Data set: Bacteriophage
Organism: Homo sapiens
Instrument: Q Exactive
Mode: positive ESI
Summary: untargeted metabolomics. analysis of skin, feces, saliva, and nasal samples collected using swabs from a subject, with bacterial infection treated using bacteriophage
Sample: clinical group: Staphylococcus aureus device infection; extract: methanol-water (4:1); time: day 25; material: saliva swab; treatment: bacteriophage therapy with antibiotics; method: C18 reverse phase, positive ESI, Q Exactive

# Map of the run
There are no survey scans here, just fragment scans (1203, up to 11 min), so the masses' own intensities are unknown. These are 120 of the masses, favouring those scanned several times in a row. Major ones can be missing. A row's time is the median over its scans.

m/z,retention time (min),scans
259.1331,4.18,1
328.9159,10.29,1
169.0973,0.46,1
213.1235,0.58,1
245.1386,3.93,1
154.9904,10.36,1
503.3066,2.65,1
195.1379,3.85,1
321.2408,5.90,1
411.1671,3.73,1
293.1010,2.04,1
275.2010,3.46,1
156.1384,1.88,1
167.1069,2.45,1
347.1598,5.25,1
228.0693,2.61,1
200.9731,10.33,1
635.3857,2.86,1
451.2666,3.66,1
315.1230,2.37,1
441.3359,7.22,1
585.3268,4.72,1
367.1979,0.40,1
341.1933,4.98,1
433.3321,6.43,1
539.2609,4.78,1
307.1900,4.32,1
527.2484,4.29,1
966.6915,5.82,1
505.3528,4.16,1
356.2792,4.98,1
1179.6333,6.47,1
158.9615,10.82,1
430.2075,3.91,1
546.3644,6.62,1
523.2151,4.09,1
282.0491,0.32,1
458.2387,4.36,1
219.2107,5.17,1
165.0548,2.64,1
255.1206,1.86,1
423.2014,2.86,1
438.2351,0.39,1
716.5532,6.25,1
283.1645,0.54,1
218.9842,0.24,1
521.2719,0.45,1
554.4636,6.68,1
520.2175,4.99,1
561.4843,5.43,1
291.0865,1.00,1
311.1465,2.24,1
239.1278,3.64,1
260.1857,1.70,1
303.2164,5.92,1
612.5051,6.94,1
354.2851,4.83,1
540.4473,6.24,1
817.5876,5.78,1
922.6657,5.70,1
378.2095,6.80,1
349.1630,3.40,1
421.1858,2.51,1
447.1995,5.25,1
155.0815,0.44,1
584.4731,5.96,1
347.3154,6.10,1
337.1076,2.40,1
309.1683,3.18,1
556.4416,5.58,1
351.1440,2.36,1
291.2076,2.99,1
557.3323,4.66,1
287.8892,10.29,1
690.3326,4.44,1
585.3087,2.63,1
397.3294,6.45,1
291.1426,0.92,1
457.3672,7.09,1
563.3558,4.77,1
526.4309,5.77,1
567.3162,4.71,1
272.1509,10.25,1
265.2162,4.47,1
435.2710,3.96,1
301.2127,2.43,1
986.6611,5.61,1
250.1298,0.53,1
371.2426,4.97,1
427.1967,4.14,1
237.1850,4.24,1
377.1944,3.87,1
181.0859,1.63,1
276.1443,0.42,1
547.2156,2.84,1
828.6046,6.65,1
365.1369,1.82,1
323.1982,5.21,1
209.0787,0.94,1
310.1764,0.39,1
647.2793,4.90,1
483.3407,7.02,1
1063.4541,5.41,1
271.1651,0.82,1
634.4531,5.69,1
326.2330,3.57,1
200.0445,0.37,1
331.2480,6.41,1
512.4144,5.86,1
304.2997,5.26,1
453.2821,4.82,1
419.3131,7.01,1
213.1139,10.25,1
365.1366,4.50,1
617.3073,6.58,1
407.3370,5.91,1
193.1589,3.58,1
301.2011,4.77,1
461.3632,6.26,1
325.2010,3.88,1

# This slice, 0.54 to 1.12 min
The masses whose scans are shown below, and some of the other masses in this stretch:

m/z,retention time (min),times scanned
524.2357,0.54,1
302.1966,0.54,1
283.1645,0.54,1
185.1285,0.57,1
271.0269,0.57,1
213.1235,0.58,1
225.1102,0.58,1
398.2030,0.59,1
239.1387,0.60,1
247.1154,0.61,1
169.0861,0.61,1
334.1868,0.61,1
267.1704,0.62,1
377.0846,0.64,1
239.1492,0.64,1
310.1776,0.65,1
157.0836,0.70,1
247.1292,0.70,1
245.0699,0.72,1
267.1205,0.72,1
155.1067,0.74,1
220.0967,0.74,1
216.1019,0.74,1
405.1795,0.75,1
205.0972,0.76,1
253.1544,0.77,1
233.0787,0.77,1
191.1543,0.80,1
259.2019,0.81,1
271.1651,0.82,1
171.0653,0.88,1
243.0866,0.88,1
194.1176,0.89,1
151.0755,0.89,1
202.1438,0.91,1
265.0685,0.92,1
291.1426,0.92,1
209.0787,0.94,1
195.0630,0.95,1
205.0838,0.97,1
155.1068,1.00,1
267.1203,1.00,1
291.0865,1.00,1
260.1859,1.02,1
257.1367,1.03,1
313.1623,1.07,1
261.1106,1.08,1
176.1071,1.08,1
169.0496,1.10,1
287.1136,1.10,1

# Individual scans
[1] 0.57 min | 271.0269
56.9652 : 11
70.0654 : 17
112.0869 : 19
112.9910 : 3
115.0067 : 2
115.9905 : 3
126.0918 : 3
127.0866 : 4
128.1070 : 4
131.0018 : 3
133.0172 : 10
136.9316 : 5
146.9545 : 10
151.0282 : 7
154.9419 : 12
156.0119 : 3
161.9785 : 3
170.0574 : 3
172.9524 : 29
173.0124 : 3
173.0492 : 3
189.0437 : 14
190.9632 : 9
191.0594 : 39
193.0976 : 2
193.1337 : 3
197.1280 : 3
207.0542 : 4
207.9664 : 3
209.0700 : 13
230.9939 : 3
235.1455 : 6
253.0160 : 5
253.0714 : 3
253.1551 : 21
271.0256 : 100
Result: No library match. Formula: undetermined. Losses from the precursor: H2O to 253.0160. Low-mass fragments fit 70.0654 C4H8N+. Often a marker: 70.0654 (proline immonium); isomers are possible.

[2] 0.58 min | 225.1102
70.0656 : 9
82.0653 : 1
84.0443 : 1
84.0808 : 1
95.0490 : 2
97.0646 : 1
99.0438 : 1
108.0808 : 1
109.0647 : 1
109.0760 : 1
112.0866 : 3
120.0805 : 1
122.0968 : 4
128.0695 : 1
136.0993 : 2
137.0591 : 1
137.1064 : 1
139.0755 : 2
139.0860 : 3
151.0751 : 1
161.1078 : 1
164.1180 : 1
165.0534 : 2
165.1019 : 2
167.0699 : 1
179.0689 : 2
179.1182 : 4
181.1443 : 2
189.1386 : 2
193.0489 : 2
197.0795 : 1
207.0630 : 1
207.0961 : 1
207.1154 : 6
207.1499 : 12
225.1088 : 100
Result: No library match. Formula: undetermined. Losses from the precursor: C2H6O to 179.0689. Low-mass fragments fit 164.1180 C9H14N3+, 161.1078 C10H13N2+, 122.0968 C8H12N+, 120.0805 C8H10N+, 112.0866 C5H10N3+, 109.0760 C6H9N2+, 109.0647 C7H9O+, 108.0808 C7H10N+, 99.0438 C5H7O2+, 97.0646 C6H9O+, 95.0490 C6H7O+, 84.0808 C5H10N+, 82.0653 C5H8N+, 70.0656 C4H8N+. Often a marker: 70.0656 (proline immonium); isomers are possible.

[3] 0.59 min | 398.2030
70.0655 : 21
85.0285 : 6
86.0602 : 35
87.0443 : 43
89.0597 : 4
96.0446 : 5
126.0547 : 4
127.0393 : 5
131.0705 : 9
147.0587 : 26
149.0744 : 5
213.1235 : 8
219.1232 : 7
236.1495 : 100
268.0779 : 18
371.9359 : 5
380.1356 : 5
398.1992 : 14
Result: Ion formula probably C17H28N5O6+. A better scan would help confirm this. Estimated probability 0.66.
Peak formulas, by exact mass: 398.1992: C17H28N5O6+ precursor; 236.1495: C10H22NO5+ (C7H6N4O lost); 219.1232: C10H19O5+ (C7H9N5O lost); 213.1235: C10H17N2O3+ (C7H11N3O3 lost); 131.0705: C6H11O3+; 127.0393: C6H7O3+; 126.0547: C6H8NO2+; 96.0446: C5H6NO+; 89.0597: C4H9O2+; 87.0443: C4H7O2+; 86.0602: C4H8NO+; 85.0285: C4H5O2+; 70.0655: C4H8N+
Chance of each structure for C17H27N5O6 [M+H]+: NC(=O)CCC(N)C(=O)NCC(=O)N1CCCC1C(=O)N1CCCC1C(=O)O (in silico) (12%); none of these (88%)

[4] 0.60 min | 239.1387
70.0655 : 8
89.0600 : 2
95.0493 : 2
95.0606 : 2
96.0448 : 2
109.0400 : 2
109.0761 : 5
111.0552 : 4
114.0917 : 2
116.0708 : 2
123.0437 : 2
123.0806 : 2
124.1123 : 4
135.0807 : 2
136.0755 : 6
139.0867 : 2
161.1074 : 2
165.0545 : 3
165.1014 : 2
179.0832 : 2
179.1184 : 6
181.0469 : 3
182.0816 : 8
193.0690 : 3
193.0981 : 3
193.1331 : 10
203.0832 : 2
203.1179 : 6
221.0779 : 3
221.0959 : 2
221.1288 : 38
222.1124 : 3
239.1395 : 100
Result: Ion formula probably C12H19N2O3+. Estimated probability 0.70.
Peak formulas, by exact mass: 239.1395: C12H19N2O3+ precursor; 222.1124: C12H16NO3+ (NH3 lost); 221.1288: C12H17N2O2+ (H2O lost); 203.1179: C12H15N2O+ (2 H2O lost); 193.1331: C11H17N2O+ (CH2O2 lost); 193.0981: C10H13N2O2+ (C2H6O lost); 182.0816: C9H12NO3+ (C3H7N lost); 179.1184: C10H15N2O+ (C2H4O2 lost); 165.1014: C9H13N2O+ (C3H6O2 lost); 165.0545: C9H9O3+ (C3H10N2 lost); 161.1074: C10H13N2+ (C2H6O3 lost); 139.0867: C7H11N2O+ (C5H8O2 lost); 136.0755: C8H10NO+ (C4H9NO2 lost); 135.0807: C9H11O+ (C3H8N2O2 lost); 124.1123: C8H14N+ (C4H5NO3 lost); 123.0806: C8H11O+ (C4H8N2O2 lost); 123.0437: C7H7O2+ (C5H12N2O lost); 116.0708: C5H10NO2+ (C7H9NO lost); 114.0917: C6H12NO+ (C6H7NO2 lost); 111.0552: C5H7N2O+ (C7H12O2 lost); 109.0761: C6H9N2+ (C6H10O3 lost); 109.0400: C5H5N2O+ (C7H14O2 lost); 96.0448: C5H6NO+ (C7H13NO2 lost); 95.0606: C5H7N2+ (C7H12O3 lost); 95.0493: C6H7O+ (C6H12N2O2 lost); 70.0655: C4H8N+ (C8H11NO3 lost)

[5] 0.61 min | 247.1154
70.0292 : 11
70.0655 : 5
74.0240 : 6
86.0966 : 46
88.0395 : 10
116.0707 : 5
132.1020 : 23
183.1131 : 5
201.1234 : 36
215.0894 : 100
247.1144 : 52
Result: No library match. Formula: undetermined. Losses from the precursor: CH4O to 215.0894. Low-mass fragments fit 116.0707 C5H10NO2+, 88.0395 C3H6NO2+, 86.0966 C5H12N+, 74.0240 C2H4NO2+, 70.0292 C3H4NO+. Often a marker: 86.0966 (leucine or isoleucine immonium); isomers are possible.

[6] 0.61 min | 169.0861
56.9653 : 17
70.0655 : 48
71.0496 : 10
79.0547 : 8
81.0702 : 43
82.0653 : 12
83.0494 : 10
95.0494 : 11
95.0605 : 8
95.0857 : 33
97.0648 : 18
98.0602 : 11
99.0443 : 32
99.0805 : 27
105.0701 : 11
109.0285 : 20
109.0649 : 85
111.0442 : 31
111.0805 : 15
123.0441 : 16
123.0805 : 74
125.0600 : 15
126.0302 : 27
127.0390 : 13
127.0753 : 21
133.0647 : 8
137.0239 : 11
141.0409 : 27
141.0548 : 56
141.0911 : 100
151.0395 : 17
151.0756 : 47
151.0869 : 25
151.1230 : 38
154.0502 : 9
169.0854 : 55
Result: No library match. Formula: undetermined. Losses from the precursor: CO to 141.0911, C2H4 to 141.0548, CH2O2 to 123.0805, C2H4O2 to 109.0649. Low-mass fragments fit 151.0756 C9H11O2+, 141.0911 C8H13O2+, 141.0548 C7H9O3+, 127.0753 C7H11O2+, 127.0390 C6H7O3+, 125.0600 C7H9O2+, 123.0805 C8H11O+, 123.0441 C7H7O2+, 111.0805 C7H11O+, 111.0442 C6H7O2+, 109.0649 C7H9O+, 109.0285 C6H5O2+, 105.0701 C8H9+, 99.0805 C6H11O+, 99.0443 C5H7O2+, 98.0602 C5H8NO+, 97.0648 C6H9O+, 95.0857 C7H11+, 95.0605 C5H7N2+, 95.0494 C6H7O+, 83.0494 C5H7O+, 81.0702 C6H9+, 79.0547 C6H7+, 71.0496 C4H7O+.

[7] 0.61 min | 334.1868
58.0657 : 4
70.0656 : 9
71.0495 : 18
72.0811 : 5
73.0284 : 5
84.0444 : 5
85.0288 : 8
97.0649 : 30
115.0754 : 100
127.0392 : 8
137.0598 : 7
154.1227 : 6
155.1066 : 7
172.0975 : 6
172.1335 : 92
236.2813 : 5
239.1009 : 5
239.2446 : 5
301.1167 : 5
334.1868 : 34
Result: Ion formula probably C15H28NO7+. Estimated probability 0.65.
Peak formulas, by exact mass: 334.1868: C15H28NO7+ precursor; 172.1335: C9H18NO2+ (C6H10O5 lost); 172.0975: C8H14NO3+ (C7H14O4 lost); 155.1066: C9H15O2+ (C6H13NO5 lost); 154.1227: C9H16NO+ (C6H12O6 lost); 137.0598: C8H9O2+; 127.0392: C6H7O3+; 115.0754: C6H11O2+; 97.0649: C6H9O+; 85.0288: C4H5O2+; 84.0444: C4H6NO+; 73.0284: C3H5O2+; 72.0811: C4H10N+; 71.0495: C4H7O+; 70.0656: C4H8N+; 58.0657: C3H8N+

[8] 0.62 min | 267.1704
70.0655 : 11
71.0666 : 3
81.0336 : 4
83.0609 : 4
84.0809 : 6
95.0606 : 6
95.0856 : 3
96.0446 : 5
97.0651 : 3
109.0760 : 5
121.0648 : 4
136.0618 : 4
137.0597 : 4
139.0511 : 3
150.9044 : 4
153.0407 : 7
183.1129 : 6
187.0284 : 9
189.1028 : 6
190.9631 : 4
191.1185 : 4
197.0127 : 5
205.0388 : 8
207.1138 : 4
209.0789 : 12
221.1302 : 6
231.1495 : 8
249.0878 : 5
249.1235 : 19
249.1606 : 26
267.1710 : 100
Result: Ion formula probably C14H23N2O3+. Estimated probability 0.60.
Peak formulas, by exact mass: 267.1710: C14H23N2O3+ precursor; 249.1606: C14H21N2O2+ (H2O lost); 231.1495: C14H19N2O+ (2 H2O lost); 207.1138: C11H15N2O2+ (C3H8O lost); 191.1185: C11H15N2O+ (C3H8O2 lost); 189.1028: C11H13N2O+; 183.1129: C9H15N2O2+ (C5H8O lost); 139.0511: C6H7N2O2+ (C8H16O lost); 137.0597: C8H9O2+ (C6H14N2O lost); 121.0648: C8H9O+ (C6H14N2O2 lost); 109.0760: C6H9N2+ (C8H14O3 lost); 97.0651: C6H9O+ (C8H14N2O2 lost); 96.0446: C5H6NO+ (C9H17NO2 lost); 95.0856: C7H11+ (C7H12N2O3 lost); 95.0606: C5H7N2+ (C9H16O3 lost); 84.0809: C5H10N+ (C9H13NO3 lost); 83.0609: C4H7N2+ (C10H16O3 lost); 81.0336: C5H5O+ (C9H18N2O2 lost); 70.0655: C4H8N+ (C10H15NO3 lost)

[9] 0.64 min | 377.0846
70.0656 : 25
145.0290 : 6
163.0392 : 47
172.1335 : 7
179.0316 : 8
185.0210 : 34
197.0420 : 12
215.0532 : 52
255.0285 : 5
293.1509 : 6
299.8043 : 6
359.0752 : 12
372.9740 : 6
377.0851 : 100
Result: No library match. Formula: undetermined. Losses from the precursor: H2O to 359.0752. Low-mass fragments fit 172.1335 C9H18NO2+, 70.0656 C4H8N+. Often a marker: 70.0656 (proline immonium); isomers are possible.

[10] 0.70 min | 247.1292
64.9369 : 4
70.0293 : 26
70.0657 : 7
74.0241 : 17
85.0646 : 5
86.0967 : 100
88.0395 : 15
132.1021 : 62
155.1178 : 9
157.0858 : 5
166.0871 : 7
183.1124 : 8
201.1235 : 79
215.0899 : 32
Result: C10H19N2O5+; most likely C10H18N2O5 as [M+H]+. No structure assigned. Estimated probability 0.98.
Peak formulas, by exact mass: 201.1235: C9H17N2O3+ (CH2O2 lost); 183.1124: C9H15N2O2+ (CH2O2 + H2O lost); 166.0871: C9H12NO2+; 157.0858: C8H13O3+ (C2H6N2O2 lost); 155.1178: C8H15N2O+ (C2H4O4 lost); 132.1021: C6H14NO2+ (C4H5NO3 lost); 88.0395: C3H6NO2+ (C7H13NO3 lost); 86.0967: C5H12N+ (C5H7NO5 lost); 85.0646: C5H9O+ (C5H10N2O4 lost); 74.0241: C2H4NO2+ (C8H15NO3 lost); 70.0657: C4H8N+ (C6H11NO5 lost); 70.0293: C3H4NO+ (C7H15NO4 lost)
Chance of each structure for C10H18N2O5 [M+H]+: beta-Aspartylleucine, CC(C)CC(NC(=O)CC(N)C(=O)O)C(=O)O (43%); Asp-Ile, CCC(C)C(NC(=O)C(N)CC(=O)O)C(=O)O (3%); none of these (54%)

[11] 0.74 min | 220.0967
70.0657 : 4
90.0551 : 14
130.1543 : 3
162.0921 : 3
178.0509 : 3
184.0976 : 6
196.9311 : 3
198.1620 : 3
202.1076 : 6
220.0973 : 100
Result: Ion formula probably C12H14NO3+. Estimated probability 0.79.
Peak formulas, by exact mass: 220.0973: C12H14NO3+ precursor; 178.0509: C9H8NO3+ (C3H6 lost); 162.0921: C10H12NO+ (C2H2O2 lost); 90.0551: C3H8NO2+ (C9H6O lost); 70.0657: C4H8N+ (C8H6O3 lost)

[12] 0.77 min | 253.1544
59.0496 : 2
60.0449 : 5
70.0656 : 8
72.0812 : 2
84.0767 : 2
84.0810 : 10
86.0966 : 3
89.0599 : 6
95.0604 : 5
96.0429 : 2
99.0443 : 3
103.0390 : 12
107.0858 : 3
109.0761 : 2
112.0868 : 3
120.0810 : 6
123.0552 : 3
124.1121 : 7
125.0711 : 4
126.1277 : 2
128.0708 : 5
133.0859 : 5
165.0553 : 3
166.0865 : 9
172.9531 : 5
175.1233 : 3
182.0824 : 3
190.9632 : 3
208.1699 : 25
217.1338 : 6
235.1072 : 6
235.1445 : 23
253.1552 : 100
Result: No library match. Formula: undetermined. Losses from the precursor: H2O to 235.1445, 2 H2O to 217.1338, C5H7NO3 to 124.1121. Low-mass fragments fit 133.0859 C6H13O3+, 128.0708 C6H10NO2+, 126.1277 C8H16N+, 125.0711 C6H9N2O+, 124.1121 C8H14N+, 123.0552 C6H7N2O+, 120.0810 C8H10N+, 109.0761 C6H9N2+, 107.0858 C8H11+, 103.0390 C4H7O3+, 99.0443 C5H7O2+, 95.0604 C5H7N2+, 89.0599 C4H9O2+, 86.0966 C5H12N+, 84.0810 C5H10N+, 72.0812 C4H10N+, 70.0656 C4H8N+, 60.0449 C2H6NO+, 59.0496 C3H7O+. Often a marker: 133.0859 (polyethylene glycol unit), 120.0810 (phenylalanine immonium), 89.0599 (polyethylene glycol unit); isomers are possible.

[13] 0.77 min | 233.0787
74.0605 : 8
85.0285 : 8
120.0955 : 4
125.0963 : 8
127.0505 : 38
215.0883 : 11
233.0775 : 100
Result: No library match. Formula candidates: C9H9N6O2+, score 0.12. Low-mass fragments fit 127.0505 C5H7N2O2+, 125.0963 C8H13O+, 85.0285 C4H5O2+, 74.0605 C3H8NO+.

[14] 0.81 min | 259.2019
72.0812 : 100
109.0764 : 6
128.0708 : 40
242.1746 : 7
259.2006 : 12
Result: C13H27N2O3+; most likely C13H26N2O3 as [M+H]+. No structure assigned. Estimated probability 0.94.
Peak formulas, by exact mass: 259.2006: C13H27N2O3+ precursor; 242.1746: C13H24NO3+ (NH3 lost); 128.0708: C6H10NO2+ (C7H17NO lost); 109.0764: C6H9N2+; 72.0812: C4H10N+ (C9H17NO3 lost)

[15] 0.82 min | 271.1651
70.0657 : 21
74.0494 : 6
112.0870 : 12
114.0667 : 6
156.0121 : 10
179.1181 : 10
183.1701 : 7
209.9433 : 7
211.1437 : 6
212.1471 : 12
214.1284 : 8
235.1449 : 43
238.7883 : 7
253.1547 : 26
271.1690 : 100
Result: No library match. Formula candidates: C13H23N2O4+, score 0.93. If right, neutral C13H22N2O4, [M+H]+. If C13H23N2O4+: fragment formulas: 253.1547 C13H21N2O3+, 235.1449 C13H19N2O2+, 211.1437 C11H19N2O2+, 179.1181 C10H15N2O+, 70.0657 C4H8N+. Losses from the precursor: H2O to 253.1547, 2 H2O to 235.1449, C2H4O2 to 211.1437.

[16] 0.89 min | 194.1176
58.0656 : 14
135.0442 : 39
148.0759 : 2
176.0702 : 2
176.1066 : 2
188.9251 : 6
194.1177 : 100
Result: Tentatively (4-carboxyphenyl)methyl-trimethylazanium, C[N+](C)(C)Cc1ccc(C(=O)O)cc1 or a related isomer (C11H16NO2, [M]+). Estimated probability 0.52.
Peak formulas, by exact mass: 194.1177: C11H16NO2+ precursor; 176.1066: C11H14NO+ (H2O lost); 148.0759: C9H10NO+ (C2H6O lost); 135.0442: C8H7O2+ (C3H9N lost); 58.0656: C3H8N+ (C8H8O2 lost)
Chance of each structure for C11H16NO2 [M]+: (4-carboxyphenyl)methyl-trimethylazanium, C[N+](C)(C)Cc1ccc(C(=O)O)cc1 (49%); (3-carboxyphenyl)methyl-trimethylazanium, C[N+](C)(C)Cc1cccc(C(=O)O)c1 (6%); none of these (45%)

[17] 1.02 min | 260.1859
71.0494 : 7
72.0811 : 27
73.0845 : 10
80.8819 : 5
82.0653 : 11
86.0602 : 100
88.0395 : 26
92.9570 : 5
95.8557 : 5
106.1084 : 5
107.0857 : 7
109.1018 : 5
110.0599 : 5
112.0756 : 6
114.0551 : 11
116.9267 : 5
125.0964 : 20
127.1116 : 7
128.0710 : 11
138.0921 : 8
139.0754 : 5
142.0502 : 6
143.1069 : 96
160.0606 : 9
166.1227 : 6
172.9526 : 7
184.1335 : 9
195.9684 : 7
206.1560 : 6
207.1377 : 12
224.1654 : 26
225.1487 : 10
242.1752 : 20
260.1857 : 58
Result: Ion formula C13H26NO4+; adduct and structure open. Estimated probability 0.93.
Peak formulas, by exact mass: 260.1857: C13H26NO4+ precursor; 242.1752: C13H24NO3+ (H2O lost); 225.1487: C13H21O3+ (H2O + NH3 lost); 224.1654: C13H22NO2+ (2 H2O lost); 207.1377: C13H19O2+ (2 H2O + NH3 lost); 184.1335: C10H18NO2+ (C3H8O2 lost); 166.1227: C10H16NO+; 160.0606: C6H10NO4+ (C7H16 lost); 143.1069: C8H15O2+ (C5H11NO2 lost); 142.0502: C6H8NO3+; 139.0754: C8H11O2+; 138.0921: C8H12NO+; 128.0710: C6H10NO2+ (C7H16O2 lost); 127.1116: C8H15O+ (C5H11NO3 lost); 125.0964: C8H13O+ (C5H13NO3 lost); 114.0551: C5H8NO2+ (C8H18O2 lost); 112.0756: C6H10NO+ (C7H16O3 lost); 110.0599: C6H8NO+; 109.1018: C8H13+ (C5H13NO4 lost); 107.0857: C8H11+; 88.0395: C3H6NO2+ (C10H20O2 lost); 86.0602: C4H8NO+ (C9H18O3 lost); 82.0653: C5H8N+ (C8H18O4 lost); 72.0811: C4H10N+ (C9H16O4 lost); 71.0494: C4H7O+ (C9H19NO3 lost)

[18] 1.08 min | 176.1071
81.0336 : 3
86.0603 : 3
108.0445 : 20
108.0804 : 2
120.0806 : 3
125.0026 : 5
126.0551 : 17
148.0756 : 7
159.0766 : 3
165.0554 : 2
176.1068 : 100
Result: Ion formula C11H14NO+; adduct and structure open. Estimated probability 0.98.
Peak formulas, by exact mass: 176.1068: C11H14NO+ precursor; 148.0756: C9H10NO+ (C2H4 lost); 120.0806: C8H10N+ (C3H4O lost); 108.0804: C7H10N+ (C4H4O lost); 108.0445: C6H6NO+ (C5H8 lost); 86.0603: C4H8NO+ (C7H6 lost); 81.0336: C5H5O+ (C6H9N lost)

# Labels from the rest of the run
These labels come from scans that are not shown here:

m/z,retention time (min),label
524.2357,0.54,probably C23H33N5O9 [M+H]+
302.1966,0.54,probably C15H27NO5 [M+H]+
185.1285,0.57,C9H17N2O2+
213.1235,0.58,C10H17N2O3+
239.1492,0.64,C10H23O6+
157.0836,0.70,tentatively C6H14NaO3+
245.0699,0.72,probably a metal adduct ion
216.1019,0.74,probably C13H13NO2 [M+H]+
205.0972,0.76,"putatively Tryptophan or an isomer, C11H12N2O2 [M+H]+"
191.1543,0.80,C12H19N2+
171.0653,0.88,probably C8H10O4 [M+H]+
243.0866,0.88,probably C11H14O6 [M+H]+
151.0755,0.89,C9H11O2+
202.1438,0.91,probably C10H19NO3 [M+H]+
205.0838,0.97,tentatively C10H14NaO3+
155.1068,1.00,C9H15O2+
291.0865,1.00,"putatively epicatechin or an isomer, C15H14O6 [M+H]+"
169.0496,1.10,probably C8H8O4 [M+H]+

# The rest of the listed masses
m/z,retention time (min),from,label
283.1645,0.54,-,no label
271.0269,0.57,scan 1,no label
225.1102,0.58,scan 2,no label
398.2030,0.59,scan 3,tentatively C17H28N5O6+
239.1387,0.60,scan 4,tentatively C12H19N2O3+
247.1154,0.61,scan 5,no label
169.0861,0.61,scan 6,no label
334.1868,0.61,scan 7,tentatively C15H28NO7+
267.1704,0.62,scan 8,tentatively C14H23N2O3+
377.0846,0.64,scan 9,no label
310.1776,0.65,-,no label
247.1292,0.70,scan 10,probably C10H18N2O5 [M+H]+
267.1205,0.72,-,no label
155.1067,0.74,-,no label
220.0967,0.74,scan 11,tentatively C12H14NO3+
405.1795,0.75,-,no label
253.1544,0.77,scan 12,no label
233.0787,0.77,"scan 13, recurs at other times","no label (perhaps background, or a peak's tail)"
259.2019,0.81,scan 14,probably C13H26N2O3 [M+H]+
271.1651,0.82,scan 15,no label
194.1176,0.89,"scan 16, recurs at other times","tentatively (4-carboxyphenyl)methyl-trimethylazanium or an isomer, C11H16NO2 [M]+, usually a lab contaminant (perhaps background, or a peak's tail)"
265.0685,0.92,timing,probably [M+Na]+ of the molecule that gives 243.0866 (C11H14O6)
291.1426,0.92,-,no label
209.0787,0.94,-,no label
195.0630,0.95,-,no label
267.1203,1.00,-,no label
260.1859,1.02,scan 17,C13H26NO4+
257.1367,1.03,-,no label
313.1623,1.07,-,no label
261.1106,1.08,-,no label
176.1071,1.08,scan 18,C11H14NO+
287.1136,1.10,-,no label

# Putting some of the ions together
- At 0.88 min, 2 masses probably come from one molecule, C11H14O6: 243.0866 [M+H]+ and 265.0685 [M+Na]+.